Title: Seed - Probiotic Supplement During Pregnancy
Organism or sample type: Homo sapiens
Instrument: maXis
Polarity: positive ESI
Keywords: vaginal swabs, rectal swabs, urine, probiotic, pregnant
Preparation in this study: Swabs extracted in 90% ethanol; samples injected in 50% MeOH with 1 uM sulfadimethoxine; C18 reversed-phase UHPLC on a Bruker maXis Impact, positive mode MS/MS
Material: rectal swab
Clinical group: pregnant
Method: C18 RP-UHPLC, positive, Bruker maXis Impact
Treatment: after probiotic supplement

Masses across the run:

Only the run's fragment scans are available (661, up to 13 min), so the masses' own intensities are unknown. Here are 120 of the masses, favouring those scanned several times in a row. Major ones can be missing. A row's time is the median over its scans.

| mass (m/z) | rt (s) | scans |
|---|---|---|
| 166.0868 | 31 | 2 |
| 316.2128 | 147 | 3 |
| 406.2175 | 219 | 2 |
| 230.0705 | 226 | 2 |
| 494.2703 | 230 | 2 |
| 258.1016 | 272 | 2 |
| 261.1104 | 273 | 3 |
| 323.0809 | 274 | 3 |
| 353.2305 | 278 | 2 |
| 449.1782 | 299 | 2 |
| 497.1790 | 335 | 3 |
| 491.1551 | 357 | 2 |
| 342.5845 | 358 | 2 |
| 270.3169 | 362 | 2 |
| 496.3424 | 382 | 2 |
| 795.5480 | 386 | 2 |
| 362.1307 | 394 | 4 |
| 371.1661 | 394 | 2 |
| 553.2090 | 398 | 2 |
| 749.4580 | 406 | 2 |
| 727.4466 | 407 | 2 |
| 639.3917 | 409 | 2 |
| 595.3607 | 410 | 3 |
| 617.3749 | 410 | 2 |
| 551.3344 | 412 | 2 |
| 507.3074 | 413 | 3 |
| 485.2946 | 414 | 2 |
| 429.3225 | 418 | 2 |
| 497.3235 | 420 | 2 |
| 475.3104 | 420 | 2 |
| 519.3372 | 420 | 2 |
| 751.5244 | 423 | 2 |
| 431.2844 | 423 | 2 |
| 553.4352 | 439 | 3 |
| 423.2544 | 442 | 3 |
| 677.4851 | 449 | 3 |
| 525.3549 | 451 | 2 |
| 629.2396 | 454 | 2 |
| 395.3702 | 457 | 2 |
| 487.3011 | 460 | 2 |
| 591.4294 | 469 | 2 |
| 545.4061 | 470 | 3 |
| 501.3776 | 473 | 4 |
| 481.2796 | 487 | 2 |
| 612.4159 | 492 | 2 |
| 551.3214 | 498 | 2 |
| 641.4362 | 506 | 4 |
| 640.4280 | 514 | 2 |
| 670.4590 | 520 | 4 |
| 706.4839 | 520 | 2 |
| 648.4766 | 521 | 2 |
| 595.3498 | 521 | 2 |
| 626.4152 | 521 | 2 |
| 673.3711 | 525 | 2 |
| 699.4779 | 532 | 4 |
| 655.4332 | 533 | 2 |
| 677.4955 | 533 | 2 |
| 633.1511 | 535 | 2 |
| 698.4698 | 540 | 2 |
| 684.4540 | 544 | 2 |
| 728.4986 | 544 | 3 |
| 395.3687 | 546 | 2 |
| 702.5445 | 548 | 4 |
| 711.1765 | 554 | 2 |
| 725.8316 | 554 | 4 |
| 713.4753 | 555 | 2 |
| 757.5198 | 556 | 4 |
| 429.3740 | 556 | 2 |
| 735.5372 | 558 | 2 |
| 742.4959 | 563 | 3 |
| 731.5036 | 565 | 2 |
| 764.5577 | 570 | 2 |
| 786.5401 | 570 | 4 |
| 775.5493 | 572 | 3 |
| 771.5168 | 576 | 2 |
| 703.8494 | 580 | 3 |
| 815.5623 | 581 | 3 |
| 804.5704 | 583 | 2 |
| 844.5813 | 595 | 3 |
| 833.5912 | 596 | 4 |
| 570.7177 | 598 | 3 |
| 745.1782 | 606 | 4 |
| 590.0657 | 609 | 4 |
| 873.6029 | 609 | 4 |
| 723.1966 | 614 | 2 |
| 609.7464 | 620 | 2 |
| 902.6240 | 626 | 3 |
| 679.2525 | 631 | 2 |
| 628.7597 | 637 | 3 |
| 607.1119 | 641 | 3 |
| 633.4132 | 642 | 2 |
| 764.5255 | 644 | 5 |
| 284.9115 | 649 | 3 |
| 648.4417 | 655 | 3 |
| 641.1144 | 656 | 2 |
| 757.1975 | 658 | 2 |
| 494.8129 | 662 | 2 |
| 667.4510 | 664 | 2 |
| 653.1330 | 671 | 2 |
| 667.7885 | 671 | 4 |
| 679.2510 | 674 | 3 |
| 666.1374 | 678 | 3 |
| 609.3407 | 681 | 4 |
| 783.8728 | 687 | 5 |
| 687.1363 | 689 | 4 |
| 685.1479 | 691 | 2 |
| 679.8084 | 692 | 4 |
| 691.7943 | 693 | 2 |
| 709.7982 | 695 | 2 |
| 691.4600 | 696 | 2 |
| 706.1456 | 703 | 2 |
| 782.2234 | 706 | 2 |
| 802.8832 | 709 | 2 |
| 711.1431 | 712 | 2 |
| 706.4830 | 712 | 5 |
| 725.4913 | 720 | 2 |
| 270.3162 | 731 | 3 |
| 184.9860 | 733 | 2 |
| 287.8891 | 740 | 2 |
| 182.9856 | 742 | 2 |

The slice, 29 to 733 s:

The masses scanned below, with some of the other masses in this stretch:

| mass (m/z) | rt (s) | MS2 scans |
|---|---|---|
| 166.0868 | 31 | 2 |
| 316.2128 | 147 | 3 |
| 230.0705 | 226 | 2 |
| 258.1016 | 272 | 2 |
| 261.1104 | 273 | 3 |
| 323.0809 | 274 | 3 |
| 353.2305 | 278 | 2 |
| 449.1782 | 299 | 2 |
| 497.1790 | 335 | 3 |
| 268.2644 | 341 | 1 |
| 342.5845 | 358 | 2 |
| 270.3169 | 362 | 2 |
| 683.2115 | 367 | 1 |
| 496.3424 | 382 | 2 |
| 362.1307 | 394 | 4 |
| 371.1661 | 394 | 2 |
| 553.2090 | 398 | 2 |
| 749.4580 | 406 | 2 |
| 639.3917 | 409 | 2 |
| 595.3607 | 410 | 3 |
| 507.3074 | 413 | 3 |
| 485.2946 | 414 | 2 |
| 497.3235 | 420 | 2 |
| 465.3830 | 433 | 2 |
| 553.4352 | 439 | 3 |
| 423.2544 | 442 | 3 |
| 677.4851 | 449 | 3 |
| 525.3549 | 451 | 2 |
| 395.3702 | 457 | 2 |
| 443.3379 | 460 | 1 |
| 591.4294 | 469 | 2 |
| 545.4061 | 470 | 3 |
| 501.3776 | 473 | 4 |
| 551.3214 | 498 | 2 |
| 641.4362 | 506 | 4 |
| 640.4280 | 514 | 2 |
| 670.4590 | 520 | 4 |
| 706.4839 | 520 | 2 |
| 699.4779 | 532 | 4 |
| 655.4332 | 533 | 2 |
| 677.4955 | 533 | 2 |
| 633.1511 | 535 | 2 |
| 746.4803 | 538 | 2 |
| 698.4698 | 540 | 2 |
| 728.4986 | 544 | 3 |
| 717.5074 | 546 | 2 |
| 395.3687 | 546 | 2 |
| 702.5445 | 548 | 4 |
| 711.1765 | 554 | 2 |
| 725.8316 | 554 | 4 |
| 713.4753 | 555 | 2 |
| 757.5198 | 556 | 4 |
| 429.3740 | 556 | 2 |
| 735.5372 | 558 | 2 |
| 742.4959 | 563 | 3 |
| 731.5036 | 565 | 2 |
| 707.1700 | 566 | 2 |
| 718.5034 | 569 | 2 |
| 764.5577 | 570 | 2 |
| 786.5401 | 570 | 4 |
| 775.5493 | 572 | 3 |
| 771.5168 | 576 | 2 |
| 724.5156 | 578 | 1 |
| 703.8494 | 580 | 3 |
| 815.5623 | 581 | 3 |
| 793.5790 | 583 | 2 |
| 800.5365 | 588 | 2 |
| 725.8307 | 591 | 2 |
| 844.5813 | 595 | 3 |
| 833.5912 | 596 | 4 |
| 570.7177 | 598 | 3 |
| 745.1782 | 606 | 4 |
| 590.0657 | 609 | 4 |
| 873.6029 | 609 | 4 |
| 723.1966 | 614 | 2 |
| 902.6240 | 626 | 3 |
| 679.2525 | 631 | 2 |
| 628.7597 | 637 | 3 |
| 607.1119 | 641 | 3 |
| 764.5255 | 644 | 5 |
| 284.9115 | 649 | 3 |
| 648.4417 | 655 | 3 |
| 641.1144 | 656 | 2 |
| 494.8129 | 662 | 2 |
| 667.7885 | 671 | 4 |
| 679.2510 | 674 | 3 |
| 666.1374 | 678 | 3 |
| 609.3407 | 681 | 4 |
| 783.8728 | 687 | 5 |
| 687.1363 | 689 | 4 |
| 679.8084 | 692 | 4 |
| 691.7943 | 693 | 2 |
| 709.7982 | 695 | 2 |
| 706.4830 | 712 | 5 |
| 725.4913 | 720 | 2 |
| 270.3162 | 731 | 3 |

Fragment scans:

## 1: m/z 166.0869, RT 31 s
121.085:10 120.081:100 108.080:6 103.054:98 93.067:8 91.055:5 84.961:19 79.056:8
[M+H]+, C9H11NO2, NC(Cc1ccccc1)C(=O)O, Phenylalanine [level 2].
Peak assignments: 120.081 C8H10N+ phenylalanine immonium; 103.054 C8H7+ loss of CH5NO2; 91.055 C7H7+ benzyl/tropylium; 79.056 C6H7+ (piece *c1ccccc1)

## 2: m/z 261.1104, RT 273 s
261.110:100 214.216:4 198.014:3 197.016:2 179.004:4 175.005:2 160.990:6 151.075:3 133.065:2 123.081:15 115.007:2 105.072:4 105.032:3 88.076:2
Ion C13H18NaO4+, likely [M+Na]+ of C13H18O4; structure open. Likely class: Benzene and substituted derivatives. Another ion of the same compound would help confirm this.
Peak assignments: 261.110 C13H18NaO4+ (precursor); 151.075 C9H11O2+ loss of C4H7NaO2; 133.065 C9H9O+ loss of C4H9NaO3; 123.081 C8H11O+ loss of C5H7NaO3; 105.072 C8H9+ loss of C5H9NaO4; 105.032 C5H6NaO+ loss of C8H12O3

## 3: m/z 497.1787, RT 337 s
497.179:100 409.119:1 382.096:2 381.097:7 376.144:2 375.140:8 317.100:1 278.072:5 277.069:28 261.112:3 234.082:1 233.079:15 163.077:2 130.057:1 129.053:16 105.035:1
Ion C25H30NaO9+, likely [M+Na]+ of C25H30O9; structure open. Likely class: Benzene and substituted derivatives.
Peak assignments: 497.179 C25H30NaO9+ (precursor); 381.097 C19H18NaO7+ loss of C6H12O2; 163.077 C10H11O2+; 129.053 C4H10NaO3+; 105.035 C7H5O+

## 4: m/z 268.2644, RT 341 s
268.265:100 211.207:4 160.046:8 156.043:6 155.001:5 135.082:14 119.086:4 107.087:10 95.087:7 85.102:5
Best ion formula, uncertain: C17H34NO+.

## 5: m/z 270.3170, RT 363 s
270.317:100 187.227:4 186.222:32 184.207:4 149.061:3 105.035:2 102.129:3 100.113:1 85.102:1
Composition C18H40N+; not identified further.
Peak assignments: 270.317 C18H40N+ (precursor); 186.222 C12H28N+ loss of C6H12; 184.207 C12H26N+ loss of C6H14; 102.129 C6H16N+ loss of C12H24

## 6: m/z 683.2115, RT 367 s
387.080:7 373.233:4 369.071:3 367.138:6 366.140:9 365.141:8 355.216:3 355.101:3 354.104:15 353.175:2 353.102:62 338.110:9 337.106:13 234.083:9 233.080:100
Best ion formula, uncertain: C36H36NaO12+. Another ion of the same compound would help confirm this.
Peak assignments: 387.080 C21H16NaO6+

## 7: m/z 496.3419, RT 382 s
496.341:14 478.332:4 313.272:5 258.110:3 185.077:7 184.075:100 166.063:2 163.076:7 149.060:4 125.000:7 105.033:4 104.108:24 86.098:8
[M+H]+ of LPC 16:0, C24H50NO7P (rule-based lipid annotation). The spectrum gives chain length, not branching or attachment site.
Peak assignments: 496.341 C24H51NO7P+ (precursor); 313.272 C19H37O3+ loss of C5H14NO4P; 163.076 C10H11O2+; 125.000 C2H6O4P+; 105.033 C7H5O+; 104.108 C5H14NO+; 86.098 C5H12N+

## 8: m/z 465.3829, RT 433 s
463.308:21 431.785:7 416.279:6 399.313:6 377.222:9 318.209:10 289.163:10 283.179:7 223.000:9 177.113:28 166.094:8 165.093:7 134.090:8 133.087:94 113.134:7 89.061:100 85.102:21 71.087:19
Ion C25H53O7+, likely [M+H]+ of C25H52O7; structure open. Likely class: Organooxygen compounds.
Peak assignments: 399.313 C23H43O5+; 165.093 C10H13O2+; 113.134 C8H17+; 85.102 C6H13+; 71.087 C5H11+
Structure candidates for C25H52O7 [M+H]+, most likely first: CCCCCCCCCCCCCOCCOCCOCCOCCOCCOCCO, p=0.42; CC(C)CCCCCCCCCCOCCOCCOCCOCCOCCOCCO, p=0.05; not listed, p=0.53

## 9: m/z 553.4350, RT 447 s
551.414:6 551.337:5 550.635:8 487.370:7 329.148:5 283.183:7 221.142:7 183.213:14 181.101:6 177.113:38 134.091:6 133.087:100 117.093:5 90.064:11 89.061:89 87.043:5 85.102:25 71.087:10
Ion C29H61O9+, likely [M+H]+ of C29H60O9; structure open. Likely class: Organooxygen compounds.
Peak assignments: 181.101 C14H13+; 177.113 C8H17O4+; 133.087 C6H13O3+; 89.061 C4H9O2+; 87.043 C4H7O2+; 85.102 C6H13+; 71.087 C5H11+
Structure candidates for C29H60O9 [M+H]+, most likely first: CCCCCCCCCCCCCOCCOCCOCCOCCOCCOCCOCCOCCO, p=0.28; not listed, p=0.72

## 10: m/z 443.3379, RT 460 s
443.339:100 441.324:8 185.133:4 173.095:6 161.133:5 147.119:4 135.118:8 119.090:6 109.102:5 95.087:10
Best ion formula, uncertain: C25H47O6+.
Peak assignments: 443.339 C25H47O6+ (precursor); 185.133 C14H17+; 173.095 C12H13O+; 161.133 C12H17+; 135.118 C10H15+; 109.102 C8H13+; 95.087 C7H11+
Structure candidates for C25H46O6 [M+H]+, most likely first: CCCCCC=CCC=CCCCCCCCC(=O)OCC(CO)OCOCCOC, p=0.20; Muqubilone B Diol, COC(=O)C(C)C(O)CCC(C)(O)CCCC(C)CCC(=O)C(C)(C)CCCC(C)=O, p=0.03; not listed, p=0.77

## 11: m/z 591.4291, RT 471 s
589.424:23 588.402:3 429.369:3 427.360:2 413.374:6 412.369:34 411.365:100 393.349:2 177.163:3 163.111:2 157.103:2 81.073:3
Ion C35H59O7+, likely [M+H]+ of C35H58O7; structure open.
Peak assignments: 411.365 C29H47O+ loss of C6H12O6
Structure candidates for C35H58O7 [M+H]+, most likely first: CCC(CCC(C)C1CCC2C3C(=O)C=C4CC(OC5OC(CO)C(O)C(O)C5O)CCC4(C)C3CCC12C)C(C)C, p=0.47; not listed, p=0.53

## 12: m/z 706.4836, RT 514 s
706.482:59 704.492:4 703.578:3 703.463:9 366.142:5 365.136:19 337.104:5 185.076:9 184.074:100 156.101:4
ether phosphatidylcholine; PC O-32:7; C40H68NO7P; [M+H]+.

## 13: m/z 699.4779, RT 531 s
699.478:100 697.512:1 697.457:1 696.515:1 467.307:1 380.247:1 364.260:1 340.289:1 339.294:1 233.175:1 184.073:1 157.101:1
Best ion formula, uncertain: C38H69NO8P+. What was isolated is the M+1 isotope of that ion.

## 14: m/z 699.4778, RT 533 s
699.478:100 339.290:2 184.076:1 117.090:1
Tentatively the lipid PC 30:4 (C38H68NO8P, [M+H]+). What was isolated is the M+1 isotope of that ion.

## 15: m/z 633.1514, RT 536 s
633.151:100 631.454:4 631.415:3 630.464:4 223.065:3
Reads as siloxane background ion. A better scan would help confirm this.

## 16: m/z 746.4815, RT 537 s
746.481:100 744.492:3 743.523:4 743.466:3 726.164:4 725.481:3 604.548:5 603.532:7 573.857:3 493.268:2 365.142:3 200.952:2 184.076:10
Best ion formula, uncertain: C42H69NO8P+. A better scan would help confirm this.

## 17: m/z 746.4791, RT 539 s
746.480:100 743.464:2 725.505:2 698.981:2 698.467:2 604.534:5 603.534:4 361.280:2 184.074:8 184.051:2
[M+H]+ of PC 34:8, C42H68NO8P (rule-based lipid annotation). Sum composition; the individual chains are not resolved.

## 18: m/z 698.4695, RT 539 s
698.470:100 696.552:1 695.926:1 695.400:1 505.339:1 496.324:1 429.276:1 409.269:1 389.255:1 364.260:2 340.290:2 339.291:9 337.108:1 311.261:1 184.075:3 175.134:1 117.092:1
Tentatively the lipid PC 30:4 (C38H68NO8P, [M+H]+). A better scan would help confirm this.
Peak assignments: 698.470 C38H69NO8P+ (precursor); 429.276 C23H42O5P+; 409.269 C20H42O6P+; 339.291 C21H39O3+; 175.134 C9H19O3+; 117.092 C6H13O2+

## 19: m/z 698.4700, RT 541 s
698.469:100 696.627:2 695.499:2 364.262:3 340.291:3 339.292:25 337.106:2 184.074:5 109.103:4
Tentatively the lipid PC 30:4 (C38H68NO8P, [M+H]+). A better scan would help confirm this.
Peak assignments: 698.469 C38H69NO8P+ (precursor); 109.103 C8H13+

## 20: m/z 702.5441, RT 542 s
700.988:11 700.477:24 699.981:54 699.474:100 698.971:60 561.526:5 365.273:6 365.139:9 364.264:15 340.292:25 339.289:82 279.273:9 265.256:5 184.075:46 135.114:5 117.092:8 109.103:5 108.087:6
Composition C39H77NO7P+; not identified further.

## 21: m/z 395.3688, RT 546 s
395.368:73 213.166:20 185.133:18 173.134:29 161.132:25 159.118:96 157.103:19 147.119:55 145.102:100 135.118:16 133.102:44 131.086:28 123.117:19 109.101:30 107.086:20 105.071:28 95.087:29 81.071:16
Best ion formula, uncertain: C29H47+.
Peak assignments: 395.368 C29H47+ (precursor); 213.166 C16H21+ loss of C13H26; 185.133 C14H17+; 173.134 C13H17+; 161.132 C12H17+; 159.118 C12H15+; 157.103 C12H13+; 147.119 C11H15+; 145.102 C11H13+; 135.118 C10H15+; 133.102 C10H13+; 131.086 C10H11+; 123.117 C9H15+; 109.101 C8H13+; 107.086 C8H11+; 105.071 C8H9+; 95.087 C7H11+; 81.071 C6H9+
Structure candidates, most likely first: Ikshusterol, CCC(CCC(C)C1CCC2C3C(O)C=C4CC(O)CCC4(C)C3CCC12C)C(C)C as [M+H-2H2O]+, p=0.19; Stigmast-4-ene-3,6-diol, CCC(CCC(C)C1CCC2C3CC(O)C4=CC(O)CCC4(C)C3CCC12C)C(C)C as [M+H-2H2O]+, p=0.04; CCC(CCC(C)C1CCC2C3C=CC4=CC=CCC4(C)C3CCC12C)C(C)C as [M+H]+, p=0.04; not listed, p=0.73

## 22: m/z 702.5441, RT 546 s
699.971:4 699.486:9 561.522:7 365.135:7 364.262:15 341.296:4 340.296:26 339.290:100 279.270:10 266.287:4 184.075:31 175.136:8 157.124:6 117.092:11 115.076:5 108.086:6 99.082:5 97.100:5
Composition C39H77NO7P+; not identified further. Likely class: Glycerophospholipids.
Peak assignments: 561.522 C37H69O3+ loss of C2H8NO4P; 339.290 C21H39O3+; 279.270 C19H35O+; 266.287 C18H36N+; 157.124 C9H17O2+; 117.092 C6H13O2+; 115.076 C6H11O2+; 99.082 C6H11O+; 97.100 C7H13+

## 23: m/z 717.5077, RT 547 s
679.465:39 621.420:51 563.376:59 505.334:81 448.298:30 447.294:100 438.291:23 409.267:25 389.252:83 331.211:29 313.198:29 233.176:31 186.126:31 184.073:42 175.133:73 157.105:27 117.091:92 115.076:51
Candidate ion formulas, none certain: C39H74O9P+, score 0.35; C46H69O6+, score 0.25.

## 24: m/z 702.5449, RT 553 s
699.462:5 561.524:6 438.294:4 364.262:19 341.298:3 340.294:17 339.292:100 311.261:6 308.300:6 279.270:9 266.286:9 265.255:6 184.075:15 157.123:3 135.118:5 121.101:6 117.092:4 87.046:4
Composition C39H77NO7P+; not identified further. Likely class: Glycerophospholipids.
Peak assignments: 561.524 C37H69O3+ loss of C2H8NO4P; 339.292 C21H39O3+; 311.261 C19H35O3+; 279.270 C19H35O+; 266.286 C18H36N+; 265.255 C18H33O+; 135.118 C10H15+; 121.101 C9H13+; 117.092 C6H13O2+; 87.046 C4H7O2+

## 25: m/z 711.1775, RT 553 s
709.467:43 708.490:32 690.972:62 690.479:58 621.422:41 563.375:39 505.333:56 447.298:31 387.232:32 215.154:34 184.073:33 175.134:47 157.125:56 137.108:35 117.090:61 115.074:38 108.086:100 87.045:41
Small ions: 137.108 C8H13N2+, 87.045 C4H7O2+.

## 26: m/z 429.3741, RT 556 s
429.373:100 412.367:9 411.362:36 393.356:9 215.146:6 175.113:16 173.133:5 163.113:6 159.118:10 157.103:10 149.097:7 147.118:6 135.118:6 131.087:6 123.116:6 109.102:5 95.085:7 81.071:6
Tentatively CCC(CCC(C)C1CCC2C3C(=O)C=C4CC(O)CCC4(C)C3CCC12C)C(C)C or a related isomer (C29H48O2, [M+H]+). Likely class: Steroids and steroid derivatives.
Peak assignments: 429.373 C29H49O2+ (precursor); 411.362 C29H47O+ loss of H2O; 393.356 C29H45+ loss of 2 H2O; 175.113 C12H15O+; 173.133 C13H17+; 163.113 C11H15O+; 159.118 C12H15+; 157.103 C12H13+; 149.097 C10H13O+; 147.118 C11H15+; 135.118 C10H15+; 131.087 C10H11+; 123.116 C9H15+; 109.102 C8H13+; 95.085 C7H11+; 81.071 C6H9+
Structure candidates for C29H48O2 [M+H]+, most likely first: CCC(CCC(C)C1CCC2C3C(=O)C=C4CC(O)CCC4(C)C3CCC12C)C(C)C, p=0.24; 6alpha-hydroxystigmast-4-en-3-one, CCC(CCC(C)C1CCC2C3CC(O)C4=CC(=O)CCC4(C)C3CCC12C)C(C)C, p=0.10; CCC(CCC(C)C1CCC2C3C(C=O)=C4CC(O)CCC4(C)C3CCC12C)C(C)C, p=0.05; not listed, p=0.61

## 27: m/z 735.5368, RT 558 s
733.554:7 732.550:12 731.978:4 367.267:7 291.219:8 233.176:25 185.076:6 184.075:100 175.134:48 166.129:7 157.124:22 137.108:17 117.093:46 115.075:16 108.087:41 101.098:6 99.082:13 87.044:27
Small ions: 137.108 C8H13N2+, 87.044 C4H7O2+.

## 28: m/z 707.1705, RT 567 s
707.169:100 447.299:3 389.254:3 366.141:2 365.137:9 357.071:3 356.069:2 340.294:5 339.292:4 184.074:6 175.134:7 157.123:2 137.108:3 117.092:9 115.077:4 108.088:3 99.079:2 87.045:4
Reads as siloxane background ion. A better scan would help confirm this.

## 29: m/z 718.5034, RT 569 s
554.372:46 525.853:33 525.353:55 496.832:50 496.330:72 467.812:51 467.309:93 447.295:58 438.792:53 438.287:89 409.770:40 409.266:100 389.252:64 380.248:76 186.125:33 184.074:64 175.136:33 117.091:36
Candidate ion formulas, none certain: C38H73NO9P+, score 0.13.

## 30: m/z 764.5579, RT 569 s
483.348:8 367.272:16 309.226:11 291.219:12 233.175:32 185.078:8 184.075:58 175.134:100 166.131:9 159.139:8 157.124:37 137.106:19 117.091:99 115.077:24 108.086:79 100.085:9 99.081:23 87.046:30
ether phosphatidylcholine; PC O-36:6; C44H78NO7P; [M+H]+.
Peak assignments: 233.175 C12H25O4+; 175.134 C9H19O3+; 159.139 C9H19O2+; 157.124 C9H17O2+; 117.091 C6H13O2+; 115.077 C6H11O2+; 99.081 C6H11O+; 87.046 C4H7O2+

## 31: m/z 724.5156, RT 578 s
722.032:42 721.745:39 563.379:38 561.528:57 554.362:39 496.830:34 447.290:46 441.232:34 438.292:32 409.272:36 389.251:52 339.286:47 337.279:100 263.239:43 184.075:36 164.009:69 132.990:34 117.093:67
Best ion formula, uncertain: C37H75NO10P+.
Peak assignments: 447.290 C23H44O6P+; 409.272 C20H42O6P+; 263.239 C18H31O+

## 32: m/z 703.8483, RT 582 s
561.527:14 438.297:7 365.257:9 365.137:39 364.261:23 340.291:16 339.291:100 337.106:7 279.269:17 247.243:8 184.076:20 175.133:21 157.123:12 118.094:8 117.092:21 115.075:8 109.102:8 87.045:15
Small ions: 109.102 C8H13+, 87.045 C4H7O2+.

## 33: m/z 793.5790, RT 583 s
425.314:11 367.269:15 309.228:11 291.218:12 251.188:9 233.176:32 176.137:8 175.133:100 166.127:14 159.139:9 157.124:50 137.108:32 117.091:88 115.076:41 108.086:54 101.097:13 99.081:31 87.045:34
Small ions: 137.108 C8H13N2+, 87.045 C4H7O2+.

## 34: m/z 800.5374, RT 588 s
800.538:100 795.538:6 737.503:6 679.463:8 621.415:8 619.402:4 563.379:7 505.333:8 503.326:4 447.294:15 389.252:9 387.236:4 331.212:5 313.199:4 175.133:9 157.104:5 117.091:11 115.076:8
Unassigned.

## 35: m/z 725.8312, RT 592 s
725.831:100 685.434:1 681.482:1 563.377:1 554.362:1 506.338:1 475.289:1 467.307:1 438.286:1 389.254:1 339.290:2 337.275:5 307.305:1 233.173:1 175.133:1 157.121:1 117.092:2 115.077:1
No annotation.

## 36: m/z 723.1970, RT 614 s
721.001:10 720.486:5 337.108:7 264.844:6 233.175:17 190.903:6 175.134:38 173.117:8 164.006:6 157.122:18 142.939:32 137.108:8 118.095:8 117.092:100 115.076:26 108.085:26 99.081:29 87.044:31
Small ions: 137.108 C8H13N2+, 87.044 C4H7O2+.

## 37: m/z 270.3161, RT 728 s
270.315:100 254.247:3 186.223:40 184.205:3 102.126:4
Composition C18H40N+; not identified further.
Peak assignments: 270.315 C18H40N+ (precursor); 186.223 C12H28N+ loss of C6H12; 184.205 C12H26N+ loss of C6H14; 102.126 C6H16N+ loss of C12H24

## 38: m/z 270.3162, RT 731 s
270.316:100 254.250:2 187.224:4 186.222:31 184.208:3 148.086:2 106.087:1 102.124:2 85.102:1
Composition C18H40N+; not identified further. Likely class: Organonitrogen compounds.
Peak assignments: 270.316 C18H40N+ (precursor); 186.222 C12H28N+ loss of C6H12; 184.208 C12H26N+ loss of C6H14

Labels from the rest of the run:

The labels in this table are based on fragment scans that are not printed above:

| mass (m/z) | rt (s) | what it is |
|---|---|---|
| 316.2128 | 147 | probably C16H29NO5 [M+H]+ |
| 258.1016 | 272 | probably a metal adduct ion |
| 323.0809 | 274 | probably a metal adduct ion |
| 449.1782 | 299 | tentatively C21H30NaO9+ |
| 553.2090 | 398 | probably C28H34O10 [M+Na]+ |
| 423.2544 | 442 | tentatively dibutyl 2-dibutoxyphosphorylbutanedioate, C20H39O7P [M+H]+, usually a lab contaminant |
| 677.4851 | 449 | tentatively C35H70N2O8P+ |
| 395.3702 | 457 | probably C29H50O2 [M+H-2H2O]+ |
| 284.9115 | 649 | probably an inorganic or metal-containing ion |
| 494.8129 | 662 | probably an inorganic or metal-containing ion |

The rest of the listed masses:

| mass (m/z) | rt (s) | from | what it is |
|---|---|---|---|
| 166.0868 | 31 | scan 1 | putatively Phenylalanine, C9H11NO2 [M+H]+ |
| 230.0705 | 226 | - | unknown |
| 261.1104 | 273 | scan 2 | probably C13H18O4 [M+Na]+ |
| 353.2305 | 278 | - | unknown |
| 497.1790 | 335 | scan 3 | probably C25H30O9 [M+Na]+ |
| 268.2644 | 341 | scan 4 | tentatively C17H34NO+ |
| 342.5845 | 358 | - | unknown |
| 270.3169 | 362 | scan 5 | C18H40N+ |
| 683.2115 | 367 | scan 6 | tentatively C36H36NaO12+ |
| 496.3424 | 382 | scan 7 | LPC 16:0, C24H50NO7P [M+H]+ |
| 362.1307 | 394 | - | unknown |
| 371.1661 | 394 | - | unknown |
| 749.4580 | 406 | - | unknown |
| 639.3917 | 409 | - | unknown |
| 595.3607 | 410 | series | likely a PEG-type polymer or detergent, one of a series with steps of C2H4O |
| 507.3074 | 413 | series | likely a PEG-type polymer or detergent, one of a series with steps of C2H4O |
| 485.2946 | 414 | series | likely a PEG-type polymer or detergent, one of a series with steps of C2H4O |
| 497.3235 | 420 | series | likely a PEG-type polymer or detergent, one of a series with steps of C2H4O |
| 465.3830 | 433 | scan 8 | probably C25H52O7 [M+H]+, in a PEG-type series, so probably a contaminant |
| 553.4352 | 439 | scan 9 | probably C29H60O9 [M+H]+, in a PEG-type series, so probably a contaminant |
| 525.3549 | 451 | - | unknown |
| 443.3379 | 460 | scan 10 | tentatively C25H47O6+ |
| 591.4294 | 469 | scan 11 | probably C35H58O7 [M+H]+ |
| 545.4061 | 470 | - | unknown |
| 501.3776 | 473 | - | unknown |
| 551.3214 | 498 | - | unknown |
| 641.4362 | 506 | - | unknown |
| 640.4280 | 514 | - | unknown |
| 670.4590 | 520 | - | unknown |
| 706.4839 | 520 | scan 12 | PC O-32:7, C40H68NO7P [M+H]+ |
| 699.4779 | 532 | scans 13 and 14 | perhaps an isotope peak of C38H69NO8P+ |
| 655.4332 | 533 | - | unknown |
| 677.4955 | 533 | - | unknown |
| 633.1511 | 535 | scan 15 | probably a siloxane background ion |
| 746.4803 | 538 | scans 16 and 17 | PC 34:8, C42H68NO8P [M+H]+ |
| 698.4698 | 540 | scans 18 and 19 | tentatively PC 30:4, C38H68NO8P [M+H]+ |
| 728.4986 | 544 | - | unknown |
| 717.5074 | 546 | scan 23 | unknown |
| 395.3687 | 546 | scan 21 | tentatively C29H47+ |
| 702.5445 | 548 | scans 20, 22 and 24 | probably C39H77NO7P+ |
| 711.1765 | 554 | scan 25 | unknown |
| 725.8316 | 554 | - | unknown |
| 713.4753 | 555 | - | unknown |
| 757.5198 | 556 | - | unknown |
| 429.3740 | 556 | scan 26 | tentatively CCC(CCC(C)C1CCC2C3C(=O)C=C4CC(O)CCC4(C)C3CCC12C)C(C)C or an isomer, C29H48O2 [M+H]+ |
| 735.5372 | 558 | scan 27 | unknown |
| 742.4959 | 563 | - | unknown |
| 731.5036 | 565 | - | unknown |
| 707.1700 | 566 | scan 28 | probably a siloxane background ion |
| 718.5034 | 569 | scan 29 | unknown |
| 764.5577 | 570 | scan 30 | PC O-36:6, C44H78NO7P [M+H]+ |
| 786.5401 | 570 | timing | probably [M+Na]+ of the molecule that gives 764.5577 (PC O-36:6) |
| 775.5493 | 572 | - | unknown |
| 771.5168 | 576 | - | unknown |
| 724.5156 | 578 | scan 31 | tentatively C37H75NO10P+ |
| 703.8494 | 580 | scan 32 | unknown |
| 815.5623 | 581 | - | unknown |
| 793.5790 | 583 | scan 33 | unknown |
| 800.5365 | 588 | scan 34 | unknown |
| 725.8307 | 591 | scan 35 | unknown |
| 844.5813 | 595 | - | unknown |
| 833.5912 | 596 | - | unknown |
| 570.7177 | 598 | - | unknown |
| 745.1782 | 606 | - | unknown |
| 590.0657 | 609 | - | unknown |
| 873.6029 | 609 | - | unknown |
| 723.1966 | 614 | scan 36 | unknown |
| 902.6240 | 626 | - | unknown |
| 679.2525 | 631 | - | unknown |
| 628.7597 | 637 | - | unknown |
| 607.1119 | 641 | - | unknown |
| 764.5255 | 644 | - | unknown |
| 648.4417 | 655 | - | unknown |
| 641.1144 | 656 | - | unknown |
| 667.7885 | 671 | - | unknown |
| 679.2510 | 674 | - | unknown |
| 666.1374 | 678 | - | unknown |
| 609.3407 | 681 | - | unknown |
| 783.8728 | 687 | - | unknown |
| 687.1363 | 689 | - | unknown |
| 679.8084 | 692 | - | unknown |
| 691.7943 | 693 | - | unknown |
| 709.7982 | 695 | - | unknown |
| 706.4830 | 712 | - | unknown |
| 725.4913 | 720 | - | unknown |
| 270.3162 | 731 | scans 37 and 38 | C18H40N+ |

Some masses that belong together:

- At 570 s, 2 masses probably come from one molecule, PC O-36:6 (C44H78NO7P): 764.5577 [M+H]+ and 786.5401 [M+Na]+.